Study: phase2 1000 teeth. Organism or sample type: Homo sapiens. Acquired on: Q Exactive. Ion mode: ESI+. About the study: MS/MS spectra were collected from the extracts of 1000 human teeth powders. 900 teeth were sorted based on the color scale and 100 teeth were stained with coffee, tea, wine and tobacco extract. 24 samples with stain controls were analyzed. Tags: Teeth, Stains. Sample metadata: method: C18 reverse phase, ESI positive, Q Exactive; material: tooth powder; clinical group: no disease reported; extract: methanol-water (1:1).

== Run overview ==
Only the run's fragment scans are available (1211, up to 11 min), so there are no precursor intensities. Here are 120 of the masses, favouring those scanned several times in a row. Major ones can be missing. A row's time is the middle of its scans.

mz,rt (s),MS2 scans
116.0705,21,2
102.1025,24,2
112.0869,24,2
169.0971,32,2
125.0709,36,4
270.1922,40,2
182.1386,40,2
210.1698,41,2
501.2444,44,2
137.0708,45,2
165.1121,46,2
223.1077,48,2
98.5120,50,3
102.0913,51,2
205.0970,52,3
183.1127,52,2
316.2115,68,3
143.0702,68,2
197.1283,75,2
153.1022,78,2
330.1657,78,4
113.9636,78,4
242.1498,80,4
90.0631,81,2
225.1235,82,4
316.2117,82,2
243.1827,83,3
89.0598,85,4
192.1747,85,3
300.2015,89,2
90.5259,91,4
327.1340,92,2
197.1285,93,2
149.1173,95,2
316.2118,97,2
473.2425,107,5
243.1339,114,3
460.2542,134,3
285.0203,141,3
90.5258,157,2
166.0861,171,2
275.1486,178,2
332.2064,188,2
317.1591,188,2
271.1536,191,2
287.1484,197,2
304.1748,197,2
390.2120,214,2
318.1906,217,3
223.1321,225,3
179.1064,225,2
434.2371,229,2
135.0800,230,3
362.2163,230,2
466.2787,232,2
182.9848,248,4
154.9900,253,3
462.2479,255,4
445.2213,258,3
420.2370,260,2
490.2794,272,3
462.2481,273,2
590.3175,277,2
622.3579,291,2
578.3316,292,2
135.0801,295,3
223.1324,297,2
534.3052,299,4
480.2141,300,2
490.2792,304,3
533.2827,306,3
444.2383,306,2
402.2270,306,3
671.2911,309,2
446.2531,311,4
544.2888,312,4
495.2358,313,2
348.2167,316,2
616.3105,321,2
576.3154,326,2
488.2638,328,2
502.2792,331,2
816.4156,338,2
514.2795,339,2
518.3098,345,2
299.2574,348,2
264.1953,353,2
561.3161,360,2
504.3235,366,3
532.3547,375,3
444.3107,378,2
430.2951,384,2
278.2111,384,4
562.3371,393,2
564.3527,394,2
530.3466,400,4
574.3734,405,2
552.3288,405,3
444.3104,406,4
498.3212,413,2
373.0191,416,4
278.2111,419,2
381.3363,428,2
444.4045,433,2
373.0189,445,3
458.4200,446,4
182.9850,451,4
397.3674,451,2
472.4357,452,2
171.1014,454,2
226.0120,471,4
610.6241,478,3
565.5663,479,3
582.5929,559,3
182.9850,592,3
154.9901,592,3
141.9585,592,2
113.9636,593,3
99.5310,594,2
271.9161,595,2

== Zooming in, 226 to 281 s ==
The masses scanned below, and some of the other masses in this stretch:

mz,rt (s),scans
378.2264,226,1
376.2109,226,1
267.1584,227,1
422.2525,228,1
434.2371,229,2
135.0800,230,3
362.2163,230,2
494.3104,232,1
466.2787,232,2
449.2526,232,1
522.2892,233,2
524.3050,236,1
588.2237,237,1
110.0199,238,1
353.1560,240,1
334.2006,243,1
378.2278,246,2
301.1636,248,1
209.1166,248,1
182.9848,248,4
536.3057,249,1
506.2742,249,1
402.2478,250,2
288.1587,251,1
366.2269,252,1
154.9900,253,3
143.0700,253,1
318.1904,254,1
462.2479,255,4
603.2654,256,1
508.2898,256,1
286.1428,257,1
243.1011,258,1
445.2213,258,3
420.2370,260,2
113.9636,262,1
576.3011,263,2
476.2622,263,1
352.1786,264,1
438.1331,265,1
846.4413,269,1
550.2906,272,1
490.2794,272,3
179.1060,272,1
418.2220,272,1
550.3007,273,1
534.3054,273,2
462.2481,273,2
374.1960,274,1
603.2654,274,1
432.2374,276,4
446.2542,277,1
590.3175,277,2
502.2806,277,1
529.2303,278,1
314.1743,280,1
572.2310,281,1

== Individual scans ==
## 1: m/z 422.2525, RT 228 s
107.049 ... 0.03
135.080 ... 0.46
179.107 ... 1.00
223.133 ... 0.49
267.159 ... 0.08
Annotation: Ion C23H36NO6+, likely [M+NH4]+ of C23H32O6; structure open. Class: Benzene and substituted derivatives.
Peak formulas, by exact mass:
  267.159: C15H23O4+
  223.133: C13H19O3+
  179.107: C11H15O2+
  135.080: C9H11O+
Candidates for C23H32O6 [M+NH4]+, with the chance of each:
  CC(C)(c1ccc(OCCOCCO)cc1)c1ccc(OCCOCCO)cc1 (18%)
  CC(C)(c1ccc(OCCO)cc1)c1ccc(OCCOCCOCCO)cc1 (in silico) (18%)
  none of these (64%)

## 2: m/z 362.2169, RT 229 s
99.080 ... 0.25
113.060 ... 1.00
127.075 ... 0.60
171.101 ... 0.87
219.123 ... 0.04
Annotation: Composition C17H32NO7+; not identified further.
Peak formulas, by exact mass:
  219.123: C10H19O5+
  171.101: C9H15O3+
  127.075: C7H11O2+
  113.060: C6H9O2+
  99.080: C6H11O+

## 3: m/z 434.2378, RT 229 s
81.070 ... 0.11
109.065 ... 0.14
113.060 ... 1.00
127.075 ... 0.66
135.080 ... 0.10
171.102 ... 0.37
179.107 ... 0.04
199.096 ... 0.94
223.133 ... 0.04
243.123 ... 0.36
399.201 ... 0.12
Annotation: Ion C20H36NO9+, likely [M+NH4]+ of C20H32O9; structure open. Class: Carboxylic acids and derivatives.
Peak formulas, by exact mass:
  399.201: C20H31O8+ (H2O + NH3 lost)
  243.123: C12H19O5+
  223.133: C13H19O3+
  199.096: C10H15O4+
  171.102: C9H15O3+
  135.080: C9H11O+
  127.075: C7H11O2+
  113.060: C6H9O2+
  109.065: C7H9O+
  81.070: C6H9+

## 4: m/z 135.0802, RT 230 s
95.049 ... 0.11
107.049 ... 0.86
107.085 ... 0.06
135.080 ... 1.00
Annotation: Composition C9H11O+; not identified further.
Peak formulas, by exact mass:
  135.080: precursor
  107.085: C8H11+ (CO lost)
  107.049: C7H7O+ (C2H4 lost)
  95.049: C6H7O+ (C3H4 lost)

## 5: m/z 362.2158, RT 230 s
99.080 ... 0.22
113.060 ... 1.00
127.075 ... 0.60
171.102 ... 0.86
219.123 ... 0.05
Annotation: Ion C17H32NO7+, likely [M+NH4]+ of C17H28O7; structure open.
Peak formulas, by exact mass:
  219.123: C10H19O5+
  171.102: C9H15O3+
  127.075: C7H11O2+
  113.060: C6H9O2+
  99.080: C6H11O+

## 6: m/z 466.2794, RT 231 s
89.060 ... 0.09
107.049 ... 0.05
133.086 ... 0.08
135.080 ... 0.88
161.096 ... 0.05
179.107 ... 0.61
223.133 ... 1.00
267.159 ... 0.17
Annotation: Ion C25H40NO7+, likely [M+NH4]+ of C25H36O7; structure open. Class: Benzene and substituted derivatives.
Peak formulas, by exact mass:
  267.159: C15H23O4+
  223.133: C13H19O3+
  179.107: C11H15O2+
  161.096: C11H13O+
  135.080: C9H11O+
  107.049: C7H7O+
Candidates for C25H36O7 [M+NH4]+, with the chance of each:
  CC(C)(c1ccc(OCCOCCO)cc1)c1ccc(OCCOCCOCCO)cc1 (in silico) (21%)
  none of these (79%)

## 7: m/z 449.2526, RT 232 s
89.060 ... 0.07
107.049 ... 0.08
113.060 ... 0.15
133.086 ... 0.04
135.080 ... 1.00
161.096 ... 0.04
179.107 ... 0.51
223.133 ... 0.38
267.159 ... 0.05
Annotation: Elutes with scan 6, and the two masses fit one molecule, C25H36O7, as [M+NH4]+ there and [M+H]+ here. So this ion is probably C25H37O7+.
Peak formulas, by exact mass:
  267.159: C15H23O4+
  223.133: C13H19O3+
  179.107: C11H15O2+
  135.080: C9H11O+
  113.060: C6H9O2+
  107.049: C7H7O+
Candidates for C25H36O7 [M+H]+, with the chance of each:
  CC(C)(c1ccc(OCCOCCO)cc1)c1ccc(OCCOCCOCCO)cc1 (in silico) (14%)
  CC(C)(c1ccc(OCCOCCO)cc1)c1ccc(OCCOCCO)c(CCO)c1 (7%)
  CC(C)(c1ccc(OCCO)cc1)c1ccc(OCCOCCOCCOCCO)cc1 (in silico) (5%)
  none of these (74%)

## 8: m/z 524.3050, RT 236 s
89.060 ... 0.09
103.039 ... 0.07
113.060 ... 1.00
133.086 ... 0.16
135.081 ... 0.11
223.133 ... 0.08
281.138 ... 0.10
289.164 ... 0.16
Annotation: Candidate ion formulas, none certain: C24H46NO11+, score 0.82. Top candidate: [M+NH4]+ of C24H42O11. Assuming C24H46NO11+: assigned product ions: 289.164 C14H25O6+, 281.138 C15H21O5+, 223.133 C13H19O3+, 135.081 C9H11O+, 133.086 C6H13O3+, 113.060 C6H9O2+, 103.039 C4H7O3+, 89.060 C4H9O2+.

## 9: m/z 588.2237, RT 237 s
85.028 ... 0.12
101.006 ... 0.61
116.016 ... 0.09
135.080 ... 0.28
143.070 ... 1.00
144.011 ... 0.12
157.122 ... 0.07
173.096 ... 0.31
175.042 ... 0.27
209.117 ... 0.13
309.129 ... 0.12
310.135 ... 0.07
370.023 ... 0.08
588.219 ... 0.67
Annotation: Candidate ion formulas, none certain: C28H39NNaO9S+, score 0.10. By mass alone: 85.028 C4H5O2+.

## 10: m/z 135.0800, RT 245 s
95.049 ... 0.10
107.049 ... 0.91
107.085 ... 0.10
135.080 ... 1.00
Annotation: Composition C9H11O+; not identified further. Class: Phenol ethers.
Peak formulas, by exact mass:
  135.080: precursor
  107.085: C8H11+ (CO lost)
  107.049: C7H7O+ (C2H4 lost)
  95.049: C6H7O+ (C3H4 lost)

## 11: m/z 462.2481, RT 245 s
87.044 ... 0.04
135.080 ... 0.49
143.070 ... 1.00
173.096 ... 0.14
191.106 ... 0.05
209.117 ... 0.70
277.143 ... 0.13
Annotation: Ion C25H36NO7+, likely [M+NH4]+ of C25H32O7; structure open. Class: Benzene and substituted derivatives.
Peak formulas, by exact mass:
  277.143: C16H21O4+
  209.117: C12H17O3+
  191.106: C12H15O2+
  173.096: C12H13O+
  143.070: C7H11O3+
  135.080: C9H11O+
  87.044: C4H7O2+
Candidates for C25H32O7 [M+NH4]+, with the chance of each:
  C=C(C)C(=O)OCC(O)COc1ccc(C(C)(C)c2ccc(OCC(O)CO)cc2)cc1 (in silico) (23%)
  none of these (77%)

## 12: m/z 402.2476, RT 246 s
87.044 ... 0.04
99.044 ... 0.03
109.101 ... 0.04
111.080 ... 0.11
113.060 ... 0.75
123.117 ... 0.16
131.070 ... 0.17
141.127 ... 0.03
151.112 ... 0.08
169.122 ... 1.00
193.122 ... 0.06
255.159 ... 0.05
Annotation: Ion C20H36NO7+, likely [M+NH4]+ of C20H32O7; structure open.
Peak formulas, by exact mass:
  255.159: C14H23O4+
  193.122: C12H17O2+
  169.122: C10H17O2+
  151.112: C10H15O+
  131.070: C6H11O3+
  123.117: C9H15+
  113.060: C6H9O2+
  111.080: C7H11O+
  109.101: C8H13+

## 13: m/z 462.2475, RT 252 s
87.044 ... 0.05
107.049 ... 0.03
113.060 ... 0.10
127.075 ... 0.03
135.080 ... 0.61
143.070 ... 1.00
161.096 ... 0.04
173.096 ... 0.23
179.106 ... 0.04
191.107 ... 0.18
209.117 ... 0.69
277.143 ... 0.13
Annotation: Ion C25H36NO7+, likely [M+NH4]+ of C25H32O7; structure open. Class: Benzene and substituted derivatives.
Peak formulas, by exact mass:
  277.143: C16H21O4+
  209.117: C12H17O3+
  191.107: C12H15O2+
  179.106: C11H15O2+
  173.096: C12H13O+
  161.096: C11H13O+
  143.070: C7H11O3+
  135.080: C9H11O+
  113.060: C6H9O2+
  87.044: C4H7O2+
Candidates for C25H32O7 [M+NH4]+, with the chance of each:
  C=C(C)C(=O)OCC(O)COc1ccc(C(C)(C)c2ccc(OCC(O)CO)cc2)cc1 (in silico) (23%)
  none of these (77%)

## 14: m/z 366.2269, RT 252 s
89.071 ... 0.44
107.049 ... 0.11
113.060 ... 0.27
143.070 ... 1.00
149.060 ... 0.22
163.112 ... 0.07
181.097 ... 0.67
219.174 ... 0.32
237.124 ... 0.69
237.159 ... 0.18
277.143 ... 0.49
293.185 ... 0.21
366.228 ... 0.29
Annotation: Ion formula probably C20H32NO5+. A better scan would help confirm this.
Peak formulas, by exact mass:
  366.228: precursor
  277.143: C16H21O4+ (C4H11NO lost)
  219.174: C15H23O+
  163.112: C11H15O+
  149.060: C9H9O2+
  143.070: C7H11O3+
  113.060: C6H9O2+
  107.049: C7H7O+

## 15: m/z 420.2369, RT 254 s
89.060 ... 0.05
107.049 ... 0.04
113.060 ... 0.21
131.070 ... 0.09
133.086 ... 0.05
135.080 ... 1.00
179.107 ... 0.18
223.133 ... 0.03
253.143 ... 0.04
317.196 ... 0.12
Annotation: Ion C23H34NO6+, likely [M+NH4]+ of C23H30O6; structure open. Class: Benzene and substituted derivatives.
Peak formulas, by exact mass:
  317.196: C16H29O6+
  253.143: C14H21O4+
  179.107: C11H15O2+
  135.080: C9H11O+
  131.070: C6H11O3+
  113.060: C6H9O2+
  107.049: C7H7O+

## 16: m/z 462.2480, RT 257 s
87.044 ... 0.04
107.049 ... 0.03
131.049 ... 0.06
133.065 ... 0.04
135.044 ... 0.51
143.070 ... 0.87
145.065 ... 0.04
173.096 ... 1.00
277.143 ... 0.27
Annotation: Ion C25H36NO7+, likely [M+NH4]+ of C25H32O7; structure open. Class: Benzene and substituted derivatives.
Peak formulas, by exact mass:
  277.143: C16H21O4+
  173.096: C12H13O+
  143.070: C7H11O3+
  135.044: C8H7O2+
  131.049: C9H7O+
Candidates for C25H32O7 [M+NH4]+, with the chance of each:
  C=C(C)C(=O)OCC(O)COc1ccc(C(C)(C)c2ccc(OCC(O)CO)cc2)cc1 (in silico) (22%)
  none of these (78%)

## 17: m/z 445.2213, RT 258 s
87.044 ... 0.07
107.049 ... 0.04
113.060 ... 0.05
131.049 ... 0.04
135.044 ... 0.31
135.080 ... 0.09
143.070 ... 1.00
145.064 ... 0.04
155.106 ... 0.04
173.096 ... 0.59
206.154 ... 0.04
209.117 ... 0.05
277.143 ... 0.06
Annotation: This mass peaks at the same time as that of scan 11, and the two masses fit one molecule, C25H32O7, as [M+NH4]+ there and [M+H]+ here. The ion is then C25H33O7+.
Peak formulas, by exact mass:
  277.143: C16H21O4+
  209.117: C12H17O3+
  173.096: C12H13O+
  143.070: C7H11O3+
  135.080: C9H11O+
  135.044: C8H7O2+
  131.049: C9H7O+
  113.060: C6H9O2+
  87.044: C4H7O2+
Candidates for C25H32O7 [M+H]+, with the chance of each:
  C=C(C)C(=O)OCC(O)COc1ccc(C(C)(C)c2ccc(OCC(O)CO)cc2)cc1 (in silico) (22%)
  none of these (78%)

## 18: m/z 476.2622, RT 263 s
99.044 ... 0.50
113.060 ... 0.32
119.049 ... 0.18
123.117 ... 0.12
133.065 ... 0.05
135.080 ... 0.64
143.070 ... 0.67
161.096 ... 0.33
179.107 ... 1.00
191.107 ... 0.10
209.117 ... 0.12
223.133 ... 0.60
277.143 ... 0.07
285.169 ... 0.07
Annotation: Ion C26H38NO7+, likely [M+NH4]+ of C26H34O7; structure open. A better scan would help confirm this.
Peak formulas, by exact mass:
  285.169: C15H25O5+
  277.143: C16H21O4+
  223.133: C13H19O3+
  209.117: C12H17O3+
  191.107: C12H15O2+
  179.107: C11H15O2+
  161.096: C11H13O+
  143.070: C7H11O3+
  135.080: C9H11O+
  133.065: C9H9O+
  123.117: C9H15+
  119.049: C8H7O+
  113.060: C6H9O2+
  99.044: C5H7O2+
Candidates for C26H34O7 [M+NH4]+, with the chance of each:
  CC=CC(=O)OCC(O)COc1ccc(C(C)(C)c2ccc(OCC(O)COC)cc2)cc1 (10%)
  C=C(C)C(=O)OCC(O)COc1ccc(C(C)(C)c2ccc(OCC(O)COC)cc2)cc1 (in silico) (8%)
  none of these (82%)

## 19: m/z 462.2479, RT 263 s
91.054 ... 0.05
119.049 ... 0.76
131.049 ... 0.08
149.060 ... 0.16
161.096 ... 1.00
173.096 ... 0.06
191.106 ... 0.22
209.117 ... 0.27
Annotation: Ion C25H36NO7+, likely [M+NH4]+ of C25H32O7; structure open.
Peak formulas, by exact mass:
  209.117: C12H17O3+
  191.106: C12H15O2+
  173.096: C12H13O+
  161.096: C11H13O+
  149.060: C9H9O2+
  131.049: C9H7O+
  119.049: C8H7O+
  91.054: C7H7+

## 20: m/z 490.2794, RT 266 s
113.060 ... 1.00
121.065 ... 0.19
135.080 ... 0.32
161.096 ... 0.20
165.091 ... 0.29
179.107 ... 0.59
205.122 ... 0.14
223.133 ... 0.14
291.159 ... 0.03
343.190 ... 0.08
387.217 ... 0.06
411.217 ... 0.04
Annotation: Ion C27H40NO7+, likely [M+NH4]+ of C27H36O7; structure open. Class: Benzene and substituted derivatives.
Peak formulas, by exact mass:
  387.217: C23H31O5+
  343.190: C21H27O4+
  223.133: C13H19O3+
  205.122: C13H17O2+
  179.107: C11H15O2+
  165.091: C10H13O2+
  161.096: C11H13O+
  135.080: C9H11O+
  121.065: C8H9O+
  113.060: C6H9O2+

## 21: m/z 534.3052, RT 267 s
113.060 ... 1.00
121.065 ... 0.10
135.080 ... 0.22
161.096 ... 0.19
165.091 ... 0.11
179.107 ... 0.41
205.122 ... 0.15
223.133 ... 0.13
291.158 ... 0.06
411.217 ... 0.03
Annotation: Ion formula probably C29H44NO8+.
Peak formulas, by exact mass:
  291.158: C17H23O4+
  223.133: C13H19O3+
  205.122: C13H17O2+
  179.107: C11H15O2+
  165.091: C10H13O2+
  161.096: C11H13O+
  135.080: C9H11O+
  121.065: C8H9O+
  113.060: C6H9O2+

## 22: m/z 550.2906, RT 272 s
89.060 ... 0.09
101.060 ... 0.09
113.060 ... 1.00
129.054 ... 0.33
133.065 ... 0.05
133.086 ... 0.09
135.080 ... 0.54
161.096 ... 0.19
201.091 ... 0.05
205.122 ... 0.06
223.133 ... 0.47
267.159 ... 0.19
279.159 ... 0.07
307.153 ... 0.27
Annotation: Candidate ion formulas, none certain: C29H45NO7P+, score 0.23. By mass alone: 89.060 C4H9O2+.

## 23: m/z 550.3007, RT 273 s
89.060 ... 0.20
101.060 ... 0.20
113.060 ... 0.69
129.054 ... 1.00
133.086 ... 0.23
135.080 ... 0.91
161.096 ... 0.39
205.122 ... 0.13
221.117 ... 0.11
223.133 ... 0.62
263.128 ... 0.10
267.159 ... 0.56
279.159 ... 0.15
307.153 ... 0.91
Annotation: Ion C29H44NO9+, likely [M+NH4]+ of C29H40O9; structure open. Class: Benzene and substituted derivatives.
Peak formulas, by exact mass:
  307.153: C17H23O5+
  279.159: C16H23O4+
  267.159: C15H23O4+
  263.128: C15H19O4+
  223.133: C13H19O3+
  221.117: C13H17O3+
  205.122: C13H17O2+
  161.096: C11H13O+
  135.080: C9H11O+
  133.086: C6H13O3+
  129.054: C6H9O3+
  113.060: C6H9O2+
  101.060: C5H9O2+
  89.060: C4H9O2+

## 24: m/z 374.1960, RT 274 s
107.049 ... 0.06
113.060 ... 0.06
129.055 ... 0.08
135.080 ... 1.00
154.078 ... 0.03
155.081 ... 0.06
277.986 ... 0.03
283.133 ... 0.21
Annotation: Ion formula probably C21H28NO5+.
Peak formulas, by exact mass:
  283.133: C18H19O3+ (C3H9NO2 lost)
  135.080: C9H11O+
  129.055: C6H9O3+
  113.060: C6H9O2+
  107.049: C7H7O+

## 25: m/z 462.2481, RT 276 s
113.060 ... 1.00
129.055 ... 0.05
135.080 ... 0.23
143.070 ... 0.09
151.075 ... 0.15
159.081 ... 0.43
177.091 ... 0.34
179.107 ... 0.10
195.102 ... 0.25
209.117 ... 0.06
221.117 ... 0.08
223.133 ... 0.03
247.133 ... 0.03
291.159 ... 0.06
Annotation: Ion C25H36NO7+, likely [M+NH4]+ of C25H32O7; structure open. Class: Benzene and substituted derivatives.
Peak formulas, by exact mass:
  291.159: C17H23O4+
  221.117: C13H17O3+
  209.117: C12H17O3+
  195.102: C11H15O3+
  179.107: C11H15O2+
  177.091: C11H13O2+
  159.081: C11H11O+
  151.075: C9H11O2+
  143.070: C7H11O3+
  135.080: C9H11O+
  129.055: C6H9O3+
  113.060: C6H9O2+

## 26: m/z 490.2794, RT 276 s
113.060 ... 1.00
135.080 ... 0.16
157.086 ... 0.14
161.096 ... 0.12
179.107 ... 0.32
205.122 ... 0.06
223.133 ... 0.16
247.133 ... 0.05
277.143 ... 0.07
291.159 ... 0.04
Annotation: Ion C27H40NO7+, likely [M+NH4]+ of C27H36O7; structure open. Class: Benzene and substituted derivatives.
Peak formulas, by exact mass:
  277.143: C16H21O4+
  247.133: C15H19O3+
  223.133: C13H19O3+
  205.122: C13H17O2+
  179.107: C11H15O2+
  161.096: C11H13O+
  157.086: C8H13O3+
  135.080: C9H11O+
  113.060: C6H9O2+

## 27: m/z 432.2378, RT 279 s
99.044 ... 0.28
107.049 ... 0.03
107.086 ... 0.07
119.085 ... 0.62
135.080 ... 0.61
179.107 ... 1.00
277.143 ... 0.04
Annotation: Ion C24H34NO6+, likely [M+NH4]+ of C24H30O6; structure open.
Peak formulas, by exact mass:
  179.107: C11H15O2+
  135.080: C9H11O+
  119.085: C9H11+
  107.086: C8H11+
  99.044: C5H7O2+

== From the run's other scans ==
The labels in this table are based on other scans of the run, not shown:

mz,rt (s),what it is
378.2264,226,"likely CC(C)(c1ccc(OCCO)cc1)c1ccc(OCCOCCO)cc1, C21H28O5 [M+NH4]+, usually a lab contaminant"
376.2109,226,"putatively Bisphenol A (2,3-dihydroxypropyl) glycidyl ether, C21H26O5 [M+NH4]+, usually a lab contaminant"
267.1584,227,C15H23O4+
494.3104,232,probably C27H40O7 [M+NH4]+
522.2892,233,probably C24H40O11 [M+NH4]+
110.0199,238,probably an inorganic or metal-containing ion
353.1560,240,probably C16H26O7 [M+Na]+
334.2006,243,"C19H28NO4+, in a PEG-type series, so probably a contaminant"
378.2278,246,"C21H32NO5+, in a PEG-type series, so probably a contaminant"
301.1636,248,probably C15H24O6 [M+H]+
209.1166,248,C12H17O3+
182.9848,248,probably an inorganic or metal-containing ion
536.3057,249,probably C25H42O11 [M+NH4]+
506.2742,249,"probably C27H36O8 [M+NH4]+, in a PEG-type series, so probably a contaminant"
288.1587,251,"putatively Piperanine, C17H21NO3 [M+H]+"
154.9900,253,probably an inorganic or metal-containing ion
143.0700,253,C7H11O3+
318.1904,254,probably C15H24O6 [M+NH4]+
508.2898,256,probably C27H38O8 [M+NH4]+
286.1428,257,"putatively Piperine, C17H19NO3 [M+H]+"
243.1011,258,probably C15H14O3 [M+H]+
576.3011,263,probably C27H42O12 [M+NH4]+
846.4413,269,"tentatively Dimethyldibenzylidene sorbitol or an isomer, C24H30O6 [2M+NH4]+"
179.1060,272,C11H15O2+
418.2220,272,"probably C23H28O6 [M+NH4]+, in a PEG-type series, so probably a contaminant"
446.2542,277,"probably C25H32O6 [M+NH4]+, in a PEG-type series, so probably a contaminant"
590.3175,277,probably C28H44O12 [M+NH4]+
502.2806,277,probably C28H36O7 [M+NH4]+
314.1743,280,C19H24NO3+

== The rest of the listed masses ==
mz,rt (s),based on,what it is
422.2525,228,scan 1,"probably C23H32O6 [M+NH4]+, in a PEG-type series, so probably a contaminant"
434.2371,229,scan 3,probably C20H32O9 [M+NH4]+
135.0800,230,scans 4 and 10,C9H11O+
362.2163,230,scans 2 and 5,probably C17H28O7 [M+NH4]+
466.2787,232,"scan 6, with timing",probably [M+NH4]+ of the molecule that gives 449.2526 (C25H36O7)
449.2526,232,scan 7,probably C25H36O7 [M+H]+
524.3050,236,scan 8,unassigned
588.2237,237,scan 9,unassigned
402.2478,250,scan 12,probably C20H32O7 [M+NH4]+
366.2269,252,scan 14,tentatively C20H32NO5+
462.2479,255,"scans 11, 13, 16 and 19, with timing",probably [M+NH4]+ of the molecule that gives 445.2213 (C25H32O7)
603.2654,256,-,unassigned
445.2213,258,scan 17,probably C25H32O7 [M+H]+
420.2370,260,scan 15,probably C23H30O6 [M+NH4]+
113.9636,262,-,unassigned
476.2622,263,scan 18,probably C26H34O7 [M+NH4]+
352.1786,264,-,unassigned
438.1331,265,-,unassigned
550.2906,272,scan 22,unassigned
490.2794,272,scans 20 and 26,"probably C27H36O7 [M+NH4]+, in a PEG-type series, so probably a contaminant"
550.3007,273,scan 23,"probably C29H40O9 [M+NH4]+, in a PEG-type series, so probably a contaminant"
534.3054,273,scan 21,"tentatively C29H44NO8+, in a PEG-type series, so probably a contaminant"
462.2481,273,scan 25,"probably C25H32O7 [M+NH4]+, in a PEG-type series, so probably a contaminant"
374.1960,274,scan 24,"tentatively C21H28NO5+, in a PEG-type series, so probably a contaminant"
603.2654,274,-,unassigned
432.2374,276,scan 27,probably C24H30O6 [M+NH4]+
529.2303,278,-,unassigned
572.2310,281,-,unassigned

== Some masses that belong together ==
- At 232 s, 2 masses probably come from one molecule, C25H36O7: 449.2526 [M+H]+ and 466.2787 [M+NH4]+.
- At 258 s, 2 masses probably come from one molecule, C25H32O7: 445.2213 [M+H]+ and 462.2479 [M+NH4]+.